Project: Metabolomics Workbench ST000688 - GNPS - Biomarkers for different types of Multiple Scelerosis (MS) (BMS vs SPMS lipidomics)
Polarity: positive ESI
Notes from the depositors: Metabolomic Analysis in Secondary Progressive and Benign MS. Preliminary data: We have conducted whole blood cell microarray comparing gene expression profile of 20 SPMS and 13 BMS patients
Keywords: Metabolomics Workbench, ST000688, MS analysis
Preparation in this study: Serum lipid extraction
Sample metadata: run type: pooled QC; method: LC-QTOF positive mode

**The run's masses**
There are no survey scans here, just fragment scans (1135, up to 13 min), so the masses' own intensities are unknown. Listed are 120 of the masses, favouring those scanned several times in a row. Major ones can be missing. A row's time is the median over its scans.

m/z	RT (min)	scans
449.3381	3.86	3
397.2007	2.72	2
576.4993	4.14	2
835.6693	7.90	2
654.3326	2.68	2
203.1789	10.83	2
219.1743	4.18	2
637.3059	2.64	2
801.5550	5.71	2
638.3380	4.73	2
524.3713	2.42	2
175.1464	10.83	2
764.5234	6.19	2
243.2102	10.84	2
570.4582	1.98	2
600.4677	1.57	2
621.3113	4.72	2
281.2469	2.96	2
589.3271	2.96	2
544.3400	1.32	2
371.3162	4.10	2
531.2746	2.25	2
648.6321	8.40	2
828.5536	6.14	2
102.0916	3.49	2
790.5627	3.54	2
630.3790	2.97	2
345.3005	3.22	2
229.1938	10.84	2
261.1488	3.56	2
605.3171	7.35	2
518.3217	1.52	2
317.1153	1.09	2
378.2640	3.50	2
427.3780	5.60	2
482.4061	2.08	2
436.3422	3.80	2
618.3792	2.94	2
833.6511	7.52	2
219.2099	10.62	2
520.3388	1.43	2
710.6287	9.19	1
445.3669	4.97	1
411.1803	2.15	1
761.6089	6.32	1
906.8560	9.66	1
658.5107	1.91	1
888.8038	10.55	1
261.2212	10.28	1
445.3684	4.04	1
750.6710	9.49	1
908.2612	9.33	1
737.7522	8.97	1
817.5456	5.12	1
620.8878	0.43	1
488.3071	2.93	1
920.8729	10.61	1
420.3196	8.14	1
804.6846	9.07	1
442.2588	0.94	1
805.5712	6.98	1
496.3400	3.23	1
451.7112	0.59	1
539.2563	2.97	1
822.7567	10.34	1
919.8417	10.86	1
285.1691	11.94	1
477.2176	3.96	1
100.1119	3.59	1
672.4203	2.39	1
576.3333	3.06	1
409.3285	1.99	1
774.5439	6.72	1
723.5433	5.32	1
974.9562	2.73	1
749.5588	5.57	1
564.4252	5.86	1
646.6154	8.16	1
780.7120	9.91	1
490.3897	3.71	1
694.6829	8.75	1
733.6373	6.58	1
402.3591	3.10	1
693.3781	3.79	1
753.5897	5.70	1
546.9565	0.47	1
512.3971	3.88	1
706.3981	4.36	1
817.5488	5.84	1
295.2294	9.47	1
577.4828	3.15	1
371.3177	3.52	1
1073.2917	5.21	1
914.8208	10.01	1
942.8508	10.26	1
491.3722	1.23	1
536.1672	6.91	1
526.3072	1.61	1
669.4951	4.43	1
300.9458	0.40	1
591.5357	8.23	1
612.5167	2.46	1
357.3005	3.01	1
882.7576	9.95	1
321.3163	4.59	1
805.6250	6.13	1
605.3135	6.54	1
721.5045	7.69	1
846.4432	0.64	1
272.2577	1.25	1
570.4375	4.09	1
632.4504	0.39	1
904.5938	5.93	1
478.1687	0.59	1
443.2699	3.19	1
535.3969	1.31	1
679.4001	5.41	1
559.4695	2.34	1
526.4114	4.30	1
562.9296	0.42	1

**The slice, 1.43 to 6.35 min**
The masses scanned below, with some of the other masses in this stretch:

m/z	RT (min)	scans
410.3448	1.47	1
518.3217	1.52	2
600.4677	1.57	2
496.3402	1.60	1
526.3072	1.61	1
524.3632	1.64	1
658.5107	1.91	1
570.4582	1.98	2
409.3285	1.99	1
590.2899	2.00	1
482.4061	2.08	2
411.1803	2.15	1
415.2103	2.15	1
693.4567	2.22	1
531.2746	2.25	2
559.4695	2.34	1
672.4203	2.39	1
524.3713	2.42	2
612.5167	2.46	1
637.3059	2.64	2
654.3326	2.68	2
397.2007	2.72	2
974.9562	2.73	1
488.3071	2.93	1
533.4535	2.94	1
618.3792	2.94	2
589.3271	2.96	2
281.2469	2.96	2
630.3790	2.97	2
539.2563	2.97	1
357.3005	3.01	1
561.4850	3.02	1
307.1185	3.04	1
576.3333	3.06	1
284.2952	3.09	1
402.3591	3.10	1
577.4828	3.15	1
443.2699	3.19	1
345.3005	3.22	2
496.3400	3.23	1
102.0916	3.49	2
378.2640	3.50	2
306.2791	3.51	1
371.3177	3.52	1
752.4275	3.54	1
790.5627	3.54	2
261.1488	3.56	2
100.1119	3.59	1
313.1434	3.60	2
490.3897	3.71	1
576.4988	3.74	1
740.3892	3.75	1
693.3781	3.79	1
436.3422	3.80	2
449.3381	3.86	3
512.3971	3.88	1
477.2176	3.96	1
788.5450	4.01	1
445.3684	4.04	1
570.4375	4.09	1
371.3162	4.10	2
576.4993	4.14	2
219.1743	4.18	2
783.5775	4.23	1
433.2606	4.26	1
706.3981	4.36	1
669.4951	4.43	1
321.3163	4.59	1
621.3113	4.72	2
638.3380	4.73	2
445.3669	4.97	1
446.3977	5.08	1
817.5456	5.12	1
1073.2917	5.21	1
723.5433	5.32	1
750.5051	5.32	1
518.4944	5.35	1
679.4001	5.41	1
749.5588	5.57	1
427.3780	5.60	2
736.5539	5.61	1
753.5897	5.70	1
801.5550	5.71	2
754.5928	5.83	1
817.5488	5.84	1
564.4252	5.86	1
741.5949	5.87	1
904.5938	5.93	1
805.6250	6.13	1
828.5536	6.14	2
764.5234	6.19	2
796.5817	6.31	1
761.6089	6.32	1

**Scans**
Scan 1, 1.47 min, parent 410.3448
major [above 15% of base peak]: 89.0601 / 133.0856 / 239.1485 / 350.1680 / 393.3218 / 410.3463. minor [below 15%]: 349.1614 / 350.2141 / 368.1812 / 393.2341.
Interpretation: Tentatively 2-[2-[2-[2-(2-undecoxyethoxy)ethoxy]ethoxy]ethoxy]ethanol, CCCCCCCCCCCOCCOCCOCCOCCOCCO or a related isomer (C21H44O6, [M+NH4]+). Likely class: Organooxygen compounds.
Peak assignments: 239.1485 C10H23O6+ | 393.3218 C21H45O6+ loss of NH3 | 410.3463 C21H48NO6+ precursor

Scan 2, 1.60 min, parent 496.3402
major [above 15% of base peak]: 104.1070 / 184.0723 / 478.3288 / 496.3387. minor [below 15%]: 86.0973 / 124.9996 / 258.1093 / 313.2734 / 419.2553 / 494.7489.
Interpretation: lysophosphatidylcholine; LPC 16:0; C24H50NO7P; [M+H]+.
Peak assignments: 86.0973 C5H12N+ | 104.1070 C5H14NO+ | 124.9996 C2H6O4P+ | 184.0723 C5H15NO4P+ | 258.1093 C8H21NO6P+ | 313.2734 C19H37O3+ | 419.2553 C21H40O6P+ | 478.3288 C24H49NO6P+ loss of H2O | 496.3387 C24H51NO7P+ precursor

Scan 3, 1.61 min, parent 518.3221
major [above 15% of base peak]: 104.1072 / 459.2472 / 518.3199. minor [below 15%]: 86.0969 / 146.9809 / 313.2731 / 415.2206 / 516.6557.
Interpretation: Elutes with scan 2, and the two masses fit one molecule, C24H50NO7P, as [M+H]+ there and [M+Na]+ here. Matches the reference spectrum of LPC 16:0: C24H50NO7P, ion [M+Na]+. Class: lysophosphatidylcholine.
Peak assignments: 86.0969 C5H12N+ | 104.1072 C5H14NO+ | 146.9809 C2H5NaO4P+ | 313.2731 C19H37O3+ | 459.2472 C21H41NaO7P+ loss of C3H9N | 518.3199 C24H50NNaO7P+ precursor

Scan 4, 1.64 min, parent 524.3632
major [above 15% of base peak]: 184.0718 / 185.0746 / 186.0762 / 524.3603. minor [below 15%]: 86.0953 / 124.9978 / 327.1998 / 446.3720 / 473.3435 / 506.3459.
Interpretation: Best ion formula, uncertain: C26H53NO7P+. The selected precursor is its M+2 isotope peak.

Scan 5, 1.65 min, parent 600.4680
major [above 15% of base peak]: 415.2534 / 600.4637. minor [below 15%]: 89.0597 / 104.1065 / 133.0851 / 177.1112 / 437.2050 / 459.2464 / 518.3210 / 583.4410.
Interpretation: Ion formula C30H66NO10+; adduct and structure open. Likely class: Organooxygen compounds.
Peak assignments: 89.0597 C4H9O2+ | 133.0851 C6H13O3+ | 177.1112 C8H17O4+ | 415.2534 C18H39O10+ | 583.4410 C30H63O10+ loss of NH3 | 600.4637 C30H66NO10+ precursor

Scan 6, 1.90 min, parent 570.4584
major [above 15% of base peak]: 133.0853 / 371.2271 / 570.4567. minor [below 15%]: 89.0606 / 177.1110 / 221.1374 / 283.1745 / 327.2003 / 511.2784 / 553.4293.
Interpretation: Ion C29H64NO9+, likely [M+NH4]+ of C29H60O9; structure open. Likely class: Organooxygen compounds.
Ranked candidates for C29H60O9 [M+NH4]+: 23% CCCCCCCCCCCC(C)OCCOCCOCCOCCOCCOCCOCCOCCO | 6% CCCCCCCCCCCCCOCCOCCOCCOCCOCCOCCOCCOCCO | 3% CCCCCCC(CCCCCC)OCCOCCOCCOCCOCCOCCOCCOCCO (in silico) | 68% other
Peak assignments: 89.0606 C4H9O2+ | 133.0853 C6H13O3+ | 177.1110 C8H17O4+ | 221.1374 C10H21O5+ | 283.1745 C12H27O7+ | 327.2003 C14H31O8+ | 371.2271 C16H35O9+ | 553.4293 C29H61O9+ loss of NH3 | 570.4567 C29H64NO9+ precursor

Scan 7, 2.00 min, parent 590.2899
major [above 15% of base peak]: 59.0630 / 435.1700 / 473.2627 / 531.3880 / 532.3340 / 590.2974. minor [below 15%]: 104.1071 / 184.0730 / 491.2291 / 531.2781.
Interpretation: Low-mass fragments fit 104.1071 C5H14NO+.

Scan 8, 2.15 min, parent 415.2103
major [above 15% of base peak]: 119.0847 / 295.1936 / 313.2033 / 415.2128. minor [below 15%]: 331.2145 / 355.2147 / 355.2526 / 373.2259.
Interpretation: Unknown.

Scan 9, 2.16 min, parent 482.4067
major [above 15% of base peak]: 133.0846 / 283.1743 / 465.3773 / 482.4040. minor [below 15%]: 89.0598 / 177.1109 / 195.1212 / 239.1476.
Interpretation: Ion C25H56NO7+, likely [M+NH4]+ of C25H52O7; structure open. Likely class: Organooxygen compounds.
Ranked candidates for C25H52O7 [M+NH4]+: 22% CCCCCCCCCCCCCOCCOCCOCCOCCOCCOCCO | 10% CCCCCCCCCCCC(C)OCCOCCOCCOCCOCCOCCO (in silico) | 68% other
Peak assignments: 283.1743 C12H27O7+ | 465.3773 C25H53O7+ loss of NH3 | 482.4040 C25H56NO7+ precursor

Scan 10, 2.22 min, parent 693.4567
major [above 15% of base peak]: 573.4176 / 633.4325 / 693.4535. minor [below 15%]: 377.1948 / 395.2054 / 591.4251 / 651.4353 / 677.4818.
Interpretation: Best ion formula, uncertain: C34H70KO11+. This ion alone may not settle the call.

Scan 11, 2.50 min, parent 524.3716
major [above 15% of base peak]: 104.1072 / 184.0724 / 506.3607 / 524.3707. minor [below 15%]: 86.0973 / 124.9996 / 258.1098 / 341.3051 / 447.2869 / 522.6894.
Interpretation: Fragments are those of a lysophosphatidylcholine. Mass fits LPC 18:0, C26H54NO7P, as [M+H]+.
Peak assignments: 86.0973 C5H12N+ | 104.1072 C5H14NO+ | 124.9996 C2H6O4P+ | 184.0724 C5H15NO4P+ | 341.3051 C21H41O3+ | 447.2869 C23H44O6P+ | 506.3607 C26H53NO6P+ loss of H2O | 524.3707 C26H55NO7P+ precursor

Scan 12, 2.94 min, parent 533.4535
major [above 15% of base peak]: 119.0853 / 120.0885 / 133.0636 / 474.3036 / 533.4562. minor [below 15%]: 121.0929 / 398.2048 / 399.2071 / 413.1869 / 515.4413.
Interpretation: Low-mass fragments fit 119.0853 C9H11+. Ranked ion formulas (unconfirmed): C29H61N2O6+ 0.25.

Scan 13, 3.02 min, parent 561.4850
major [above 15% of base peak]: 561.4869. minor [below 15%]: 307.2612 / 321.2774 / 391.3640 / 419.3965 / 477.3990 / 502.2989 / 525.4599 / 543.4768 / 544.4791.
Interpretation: Mass differences fit 2 H2O to 525.4599.

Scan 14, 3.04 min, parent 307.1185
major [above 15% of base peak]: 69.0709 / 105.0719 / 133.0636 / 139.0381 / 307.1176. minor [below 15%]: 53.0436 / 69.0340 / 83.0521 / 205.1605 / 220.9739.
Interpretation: Best ion formula, uncertain: C16H19O6+.
Peak assignments: 69.0340 C4H5O+ | 69.0709 C5H9+ | 133.0636 C9H9O+ | 139.0381 C7H7O3+ | 307.1176 C16H19O6+ precursor

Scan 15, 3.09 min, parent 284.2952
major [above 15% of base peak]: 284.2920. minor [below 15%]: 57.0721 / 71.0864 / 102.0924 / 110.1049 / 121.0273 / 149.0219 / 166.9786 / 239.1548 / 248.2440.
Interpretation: Ion C18H38NO+, likely [M+H]+ of C18H37NO; structure open.

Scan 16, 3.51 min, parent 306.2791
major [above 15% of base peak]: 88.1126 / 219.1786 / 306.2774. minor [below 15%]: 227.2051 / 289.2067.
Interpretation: Ion C20H36NO+, likely [M+H]+ of C20H35NO; structure open.

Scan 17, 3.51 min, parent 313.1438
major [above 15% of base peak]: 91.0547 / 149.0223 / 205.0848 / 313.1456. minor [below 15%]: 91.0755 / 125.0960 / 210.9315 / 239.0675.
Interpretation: [M+H]+ of C19H20O4: Benzyl butyl phthalate, CCCCOC(=O)c1ccccc1C(=O)OCc1ccccc1, or an isomer much like it. Likely class: Benzene and substituted derivatives.
Ranked candidates for C19H20O4 [M+H]+: 42% Benzyl butyl phthalate, CCCCOC(=O)c1ccccc1C(=O)OCc1ccccc1 | 58% other
Peak assignments: 91.0547 C7H7+ | 91.0755 C4H11O2+ | 149.0223 C8H5O3+ | 205.0848 C12H13O3+ | 313.1456 C19H21O4+ precursor

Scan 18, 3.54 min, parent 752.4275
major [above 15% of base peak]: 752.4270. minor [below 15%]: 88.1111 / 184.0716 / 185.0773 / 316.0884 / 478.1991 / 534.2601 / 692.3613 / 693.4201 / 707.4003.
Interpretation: Mass differences fit CH3NO to 707.4003. Low-mass fragments fit 88.1111 C5H14N+.

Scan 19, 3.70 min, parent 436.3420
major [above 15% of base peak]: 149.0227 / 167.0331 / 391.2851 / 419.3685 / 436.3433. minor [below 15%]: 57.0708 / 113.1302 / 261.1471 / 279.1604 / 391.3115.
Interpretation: Ion C26H46NO4+, likely [M+NH4]+ of C26H42O4; structure open. Likely class: Benzene and substituted derivatives.
Peak assignments: 149.0227 C8H5O3+ | 167.0331 C8H7O4+ | 279.1604 C16H23O4+ | 391.2851 C24H39O4+ loss of C2H7N | 436.3433 C26H46NO4+ precursor

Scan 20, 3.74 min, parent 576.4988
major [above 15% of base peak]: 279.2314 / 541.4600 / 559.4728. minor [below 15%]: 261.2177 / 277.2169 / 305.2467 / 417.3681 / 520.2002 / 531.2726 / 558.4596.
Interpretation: Ion C36H66NO4+, likely [M+NH4]+ of C36H62O4; structure open.
Peak assignments: 277.2169 C18H29O2+ | 279.2314 C18H31O2+ | 305.2467 C20H33O2+ | 541.4600 C36H61O3+ loss of H2O + NH3 | 559.4728 C36H63O4+ loss of NH3

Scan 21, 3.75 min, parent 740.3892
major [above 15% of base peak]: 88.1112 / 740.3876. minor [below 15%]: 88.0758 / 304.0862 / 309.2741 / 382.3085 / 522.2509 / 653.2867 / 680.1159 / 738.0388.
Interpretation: Low-mass fragments fit 88.1112 C5H14N+, 88.0758 C4H10NO+.

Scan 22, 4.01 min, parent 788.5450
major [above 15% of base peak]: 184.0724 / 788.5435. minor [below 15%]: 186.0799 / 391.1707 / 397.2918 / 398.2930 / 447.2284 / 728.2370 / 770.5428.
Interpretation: Best ion formula, uncertain: C42H79NO10P+. Likely class: Glycerophospholipids.
Peak assignments: 184.0724 C5H15NO4P+ | 397.2918 C23H41O5+ | 788.5435 C42H79NO10P+ precursor

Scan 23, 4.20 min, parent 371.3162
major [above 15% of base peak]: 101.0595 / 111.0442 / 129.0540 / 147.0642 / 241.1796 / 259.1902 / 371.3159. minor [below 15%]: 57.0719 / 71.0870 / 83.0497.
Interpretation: Ion formula C22H43O4+; adduct and structure open. Likely class: Fatty Acyls.
Peak assignments: 83.0497 C5H7O+ | 101.0595 C5H9O2+ | 111.0442 C6H7O2+ | 129.0540 C6H9O3+ | 147.0642 C6H11O4+ | 241.1796 C14H25O3+ | 259.1902 C14H27O4+ | 371.3159 C22H43O4+ precursor

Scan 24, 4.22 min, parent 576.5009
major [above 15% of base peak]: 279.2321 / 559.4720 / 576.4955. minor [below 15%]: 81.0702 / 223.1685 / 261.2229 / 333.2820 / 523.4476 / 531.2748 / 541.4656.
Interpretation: Ion C36H66NO4+, likely [M+NH4]+ of C36H62O4; structure open.
Peak assignments: 81.0702 C6H9+ | 223.1685 C14H23O2+ | 261.2229 C18H29O+ | 279.2321 C18H31O2+ | 523.4476 C36H59O2+ loss of 2 H2O + NH3 | 559.4720 C36H63O4+ loss of NH3 | 576.4955 C36H66NO4+ precursor

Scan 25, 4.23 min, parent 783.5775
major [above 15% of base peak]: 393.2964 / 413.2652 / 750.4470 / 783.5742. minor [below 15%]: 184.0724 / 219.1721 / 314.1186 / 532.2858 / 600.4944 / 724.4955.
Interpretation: Ion C46H80NaO8+, likely [M+Na]+ of C46H80O8; structure open.

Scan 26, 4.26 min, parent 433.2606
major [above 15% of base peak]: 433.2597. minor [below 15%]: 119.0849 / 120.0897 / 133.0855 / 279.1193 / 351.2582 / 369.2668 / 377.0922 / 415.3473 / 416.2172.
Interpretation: Unassigned.

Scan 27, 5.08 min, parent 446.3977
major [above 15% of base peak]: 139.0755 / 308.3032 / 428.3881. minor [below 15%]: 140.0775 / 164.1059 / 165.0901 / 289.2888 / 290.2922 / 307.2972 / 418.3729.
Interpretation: Ranked ion formulas (unconfirmed): C29H52NO2+ 0.89. The first would be C29H51NO2 as [M+H]+. Under C29H52NO2+: fragments: 428.3881 C29H50NO+, 307.2972 C21H39O+, 289.2888 C21H37+, 165.0901 C10H13O2+, 164.1059 C10H14NO+, 139.0755 C8H11O2+.

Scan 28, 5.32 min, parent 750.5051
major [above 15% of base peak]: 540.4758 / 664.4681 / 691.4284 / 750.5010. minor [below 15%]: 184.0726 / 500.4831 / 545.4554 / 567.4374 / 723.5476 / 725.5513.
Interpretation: Likely the lipid PC 32:3 (C40H74NO8P, [M+Na]+).
Peak assignments: 691.4284 C37H65NaO8P+ loss of C3H9N | 750.5010 C40H74NNaO8P+ precursor

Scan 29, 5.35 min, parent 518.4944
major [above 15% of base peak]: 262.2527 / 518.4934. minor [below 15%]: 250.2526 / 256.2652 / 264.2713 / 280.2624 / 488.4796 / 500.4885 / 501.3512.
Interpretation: Tentatively the lipid Cer 34:2;O2 (C34H65NO3, [M+H-H2O]+).
Peak assignments: 250.2526 C17H32N+ | 262.2527 C18H32N+ | 280.2624 C18H34NO+ | 488.4796 C33H62NO+ loss of CH2O | 518.4934 C34H64NO2+ precursor

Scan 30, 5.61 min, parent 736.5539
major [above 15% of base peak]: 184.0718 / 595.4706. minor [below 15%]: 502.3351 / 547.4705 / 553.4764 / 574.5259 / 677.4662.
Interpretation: Ranked ion formulas (unconfirmed): C39H79NO9P+ 0.16.

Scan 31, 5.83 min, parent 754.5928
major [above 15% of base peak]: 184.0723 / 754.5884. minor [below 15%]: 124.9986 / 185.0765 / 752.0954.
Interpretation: Tentatively the lipid SM 38:4;O2 (C43H81N2O6P, [M+H]+). The selected precursor is its M+1 isotope peak.

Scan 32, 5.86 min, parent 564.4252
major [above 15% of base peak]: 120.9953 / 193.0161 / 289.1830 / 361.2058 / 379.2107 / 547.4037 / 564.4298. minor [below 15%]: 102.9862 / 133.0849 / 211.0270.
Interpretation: Tentatively Propanoic acid, 3,3'-sulfonylbis-, didodecyl ester, CCCCCCCCCCCCOC(=O)CCS(=O)(=O)CCC(=O)OCCCCCCCCCCCC or a related isomer (C30H58O6S, [M+NH4]+).
Peak assignments: 120.9953 C3H5O3S+ | 193.0161 C6H9O5S+ | 211.0270 C6H11O6S+ | 289.1830 C15H29O3S+ | 547.4037 C30H59O6S+ loss of NH3 | 564.4298 C30H62NO6S+ precursor

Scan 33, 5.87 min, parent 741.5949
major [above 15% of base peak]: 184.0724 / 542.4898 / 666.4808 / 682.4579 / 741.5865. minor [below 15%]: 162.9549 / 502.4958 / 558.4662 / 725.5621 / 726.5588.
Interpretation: Best ion formula, uncertain: C42H82N2O6P+.

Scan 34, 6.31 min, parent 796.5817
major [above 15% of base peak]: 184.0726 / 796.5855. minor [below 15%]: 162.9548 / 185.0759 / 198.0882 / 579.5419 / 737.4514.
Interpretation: Best ion formula, uncertain: C45H83NO8P+.
Peak assignments: 184.0726 C5H15NO4P+ | 198.0882 C6H17NO4P+ | 796.5855 C45H83NO8P+ precursor

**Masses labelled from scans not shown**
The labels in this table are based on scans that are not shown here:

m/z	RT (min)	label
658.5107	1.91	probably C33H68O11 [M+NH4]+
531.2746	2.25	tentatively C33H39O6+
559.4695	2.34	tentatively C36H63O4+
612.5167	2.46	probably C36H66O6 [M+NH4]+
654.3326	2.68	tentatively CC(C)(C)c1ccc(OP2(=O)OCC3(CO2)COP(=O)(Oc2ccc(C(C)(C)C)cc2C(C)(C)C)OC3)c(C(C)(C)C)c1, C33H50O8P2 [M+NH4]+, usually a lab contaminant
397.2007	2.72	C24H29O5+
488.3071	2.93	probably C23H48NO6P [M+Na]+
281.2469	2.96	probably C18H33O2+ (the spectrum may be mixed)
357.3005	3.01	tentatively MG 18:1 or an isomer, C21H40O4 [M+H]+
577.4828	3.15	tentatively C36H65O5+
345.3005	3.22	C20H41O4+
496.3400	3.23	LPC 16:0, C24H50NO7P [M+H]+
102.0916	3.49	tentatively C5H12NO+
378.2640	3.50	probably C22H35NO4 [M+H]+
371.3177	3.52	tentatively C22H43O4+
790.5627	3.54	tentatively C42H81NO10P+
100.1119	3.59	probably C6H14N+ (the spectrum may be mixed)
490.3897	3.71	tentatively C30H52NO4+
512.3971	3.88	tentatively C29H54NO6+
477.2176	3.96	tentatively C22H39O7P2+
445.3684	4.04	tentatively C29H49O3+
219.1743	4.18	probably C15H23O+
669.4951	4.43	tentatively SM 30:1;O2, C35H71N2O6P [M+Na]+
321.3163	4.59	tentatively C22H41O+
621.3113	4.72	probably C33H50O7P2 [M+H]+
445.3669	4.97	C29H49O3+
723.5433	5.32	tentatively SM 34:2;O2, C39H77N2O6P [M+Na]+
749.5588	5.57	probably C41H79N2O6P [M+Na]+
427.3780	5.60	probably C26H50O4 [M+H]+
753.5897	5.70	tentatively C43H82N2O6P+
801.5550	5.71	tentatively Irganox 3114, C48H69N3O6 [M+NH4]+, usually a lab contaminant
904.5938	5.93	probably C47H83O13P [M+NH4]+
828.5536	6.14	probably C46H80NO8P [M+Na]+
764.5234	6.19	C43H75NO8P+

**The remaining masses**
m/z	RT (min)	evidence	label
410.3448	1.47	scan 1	tentatively 2-[2-[2-[2-(2-undecoxyethoxy)ethoxy]ethoxy]ethoxy]ethanol or an isomer, C21H44O6 [M+NH4]+, usually a lab contaminant
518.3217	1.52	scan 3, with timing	probably [M+Na]+ of the molecule that gives 496.3402 (LPC 16:0)
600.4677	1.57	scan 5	C30H66NO10+, in a PEG-type series, so probably a contaminant
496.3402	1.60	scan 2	LPC 16:0, C24H50NO7P [M+H]+
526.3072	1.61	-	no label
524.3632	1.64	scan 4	perhaps an isotope peak of C26H53NO7P+
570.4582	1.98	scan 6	probably C29H60O9 [M+NH4]+, in a PEG-type series, so probably a contaminant
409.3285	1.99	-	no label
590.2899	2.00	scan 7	no label
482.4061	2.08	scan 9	probably C25H52O7 [M+NH4]+, in a PEG-type series, so probably a contaminant
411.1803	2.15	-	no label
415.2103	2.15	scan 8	no label
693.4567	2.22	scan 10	tentatively C34H70KO11+
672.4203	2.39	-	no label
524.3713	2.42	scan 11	LPC 18:0, C26H54NO7P [M+H]+
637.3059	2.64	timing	probably [M+H]+ of the molecule that gives 654.3326 (C33H50O8P2), usually a lab contaminant
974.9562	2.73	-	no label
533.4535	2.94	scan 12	no label
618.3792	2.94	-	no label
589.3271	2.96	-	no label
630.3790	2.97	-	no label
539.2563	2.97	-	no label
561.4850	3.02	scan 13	no label
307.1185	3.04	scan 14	tentatively C16H19O6+
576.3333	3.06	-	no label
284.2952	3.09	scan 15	probably C18H37NO [M+H]+
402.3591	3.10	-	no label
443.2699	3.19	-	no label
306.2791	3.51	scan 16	probably C20H35NO [M+H]+
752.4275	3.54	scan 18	no label
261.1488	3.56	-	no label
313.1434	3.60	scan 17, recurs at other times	Benzyl butyl phthalate or an isomer, C19H20O4 [M+H]+, usually a lab contaminant (perhaps background, or a peak's tail)
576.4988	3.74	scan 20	probably C36H62O4 [M+NH4]+
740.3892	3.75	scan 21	no label
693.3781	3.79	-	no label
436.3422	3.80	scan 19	probably C26H42O4 [M+NH4]+
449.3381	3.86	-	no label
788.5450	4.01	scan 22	tentatively C42H79NO10P+
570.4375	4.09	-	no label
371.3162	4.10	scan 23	C22H43O4+
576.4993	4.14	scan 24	probably C36H62O4 [M+NH4]+
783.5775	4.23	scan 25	probably C46H80O8 [M+Na]+
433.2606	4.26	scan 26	no label
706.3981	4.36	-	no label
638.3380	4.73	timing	probably [M+NH4]+ of the molecule that gives 621.3113 (C33H50O7P2)
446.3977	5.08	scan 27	no label
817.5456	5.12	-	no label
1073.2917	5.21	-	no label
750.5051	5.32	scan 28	likely PC 32:3, C40H74NO8P [M+Na]+
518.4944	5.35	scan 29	tentatively Cer 34:2;O2, C34H65NO3 [M+H-H2O]+
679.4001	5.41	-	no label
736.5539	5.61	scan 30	no label
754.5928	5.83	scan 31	perhaps an isotope peak of C43H82N2O6P+
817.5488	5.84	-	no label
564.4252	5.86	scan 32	tentatively Propanoic acid, 3,3'-sulfonylbis-, didodecyl ester or an isomer, C30H58O6S [M+NH4]+, usually a lab contaminant
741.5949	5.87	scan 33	tentatively C42H82N2O6P+
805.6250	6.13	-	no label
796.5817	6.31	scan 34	tentatively C45H83NO8P+
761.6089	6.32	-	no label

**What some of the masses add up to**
- At 1.60 min, 2 masses probably come from one molecule, LPC 16:0 (C24H50NO7P): 496.3402 [M+H]+ and 518.3217 [M+Na]+.
- At 2.68 min, 2 masses probably come from one molecule, tentatively CC(C)(C)c1ccc(OP2(=O)OCC3(CO2)COP(=O)(Oc2ccc(C(C)(C)C)cc2C(C)(C)C)OC3)c(C(C)(C)C)c1 (C33H50O8P2), usually a lab contaminant: 654.3326 [M+NH4]+ and 637.3059 [M+H]+.
- At 4.72 min, 2 masses probably come from one molecule, C33H50O7P2: 621.3113 [M+H]+ and 638.3380 [M+NH4]+.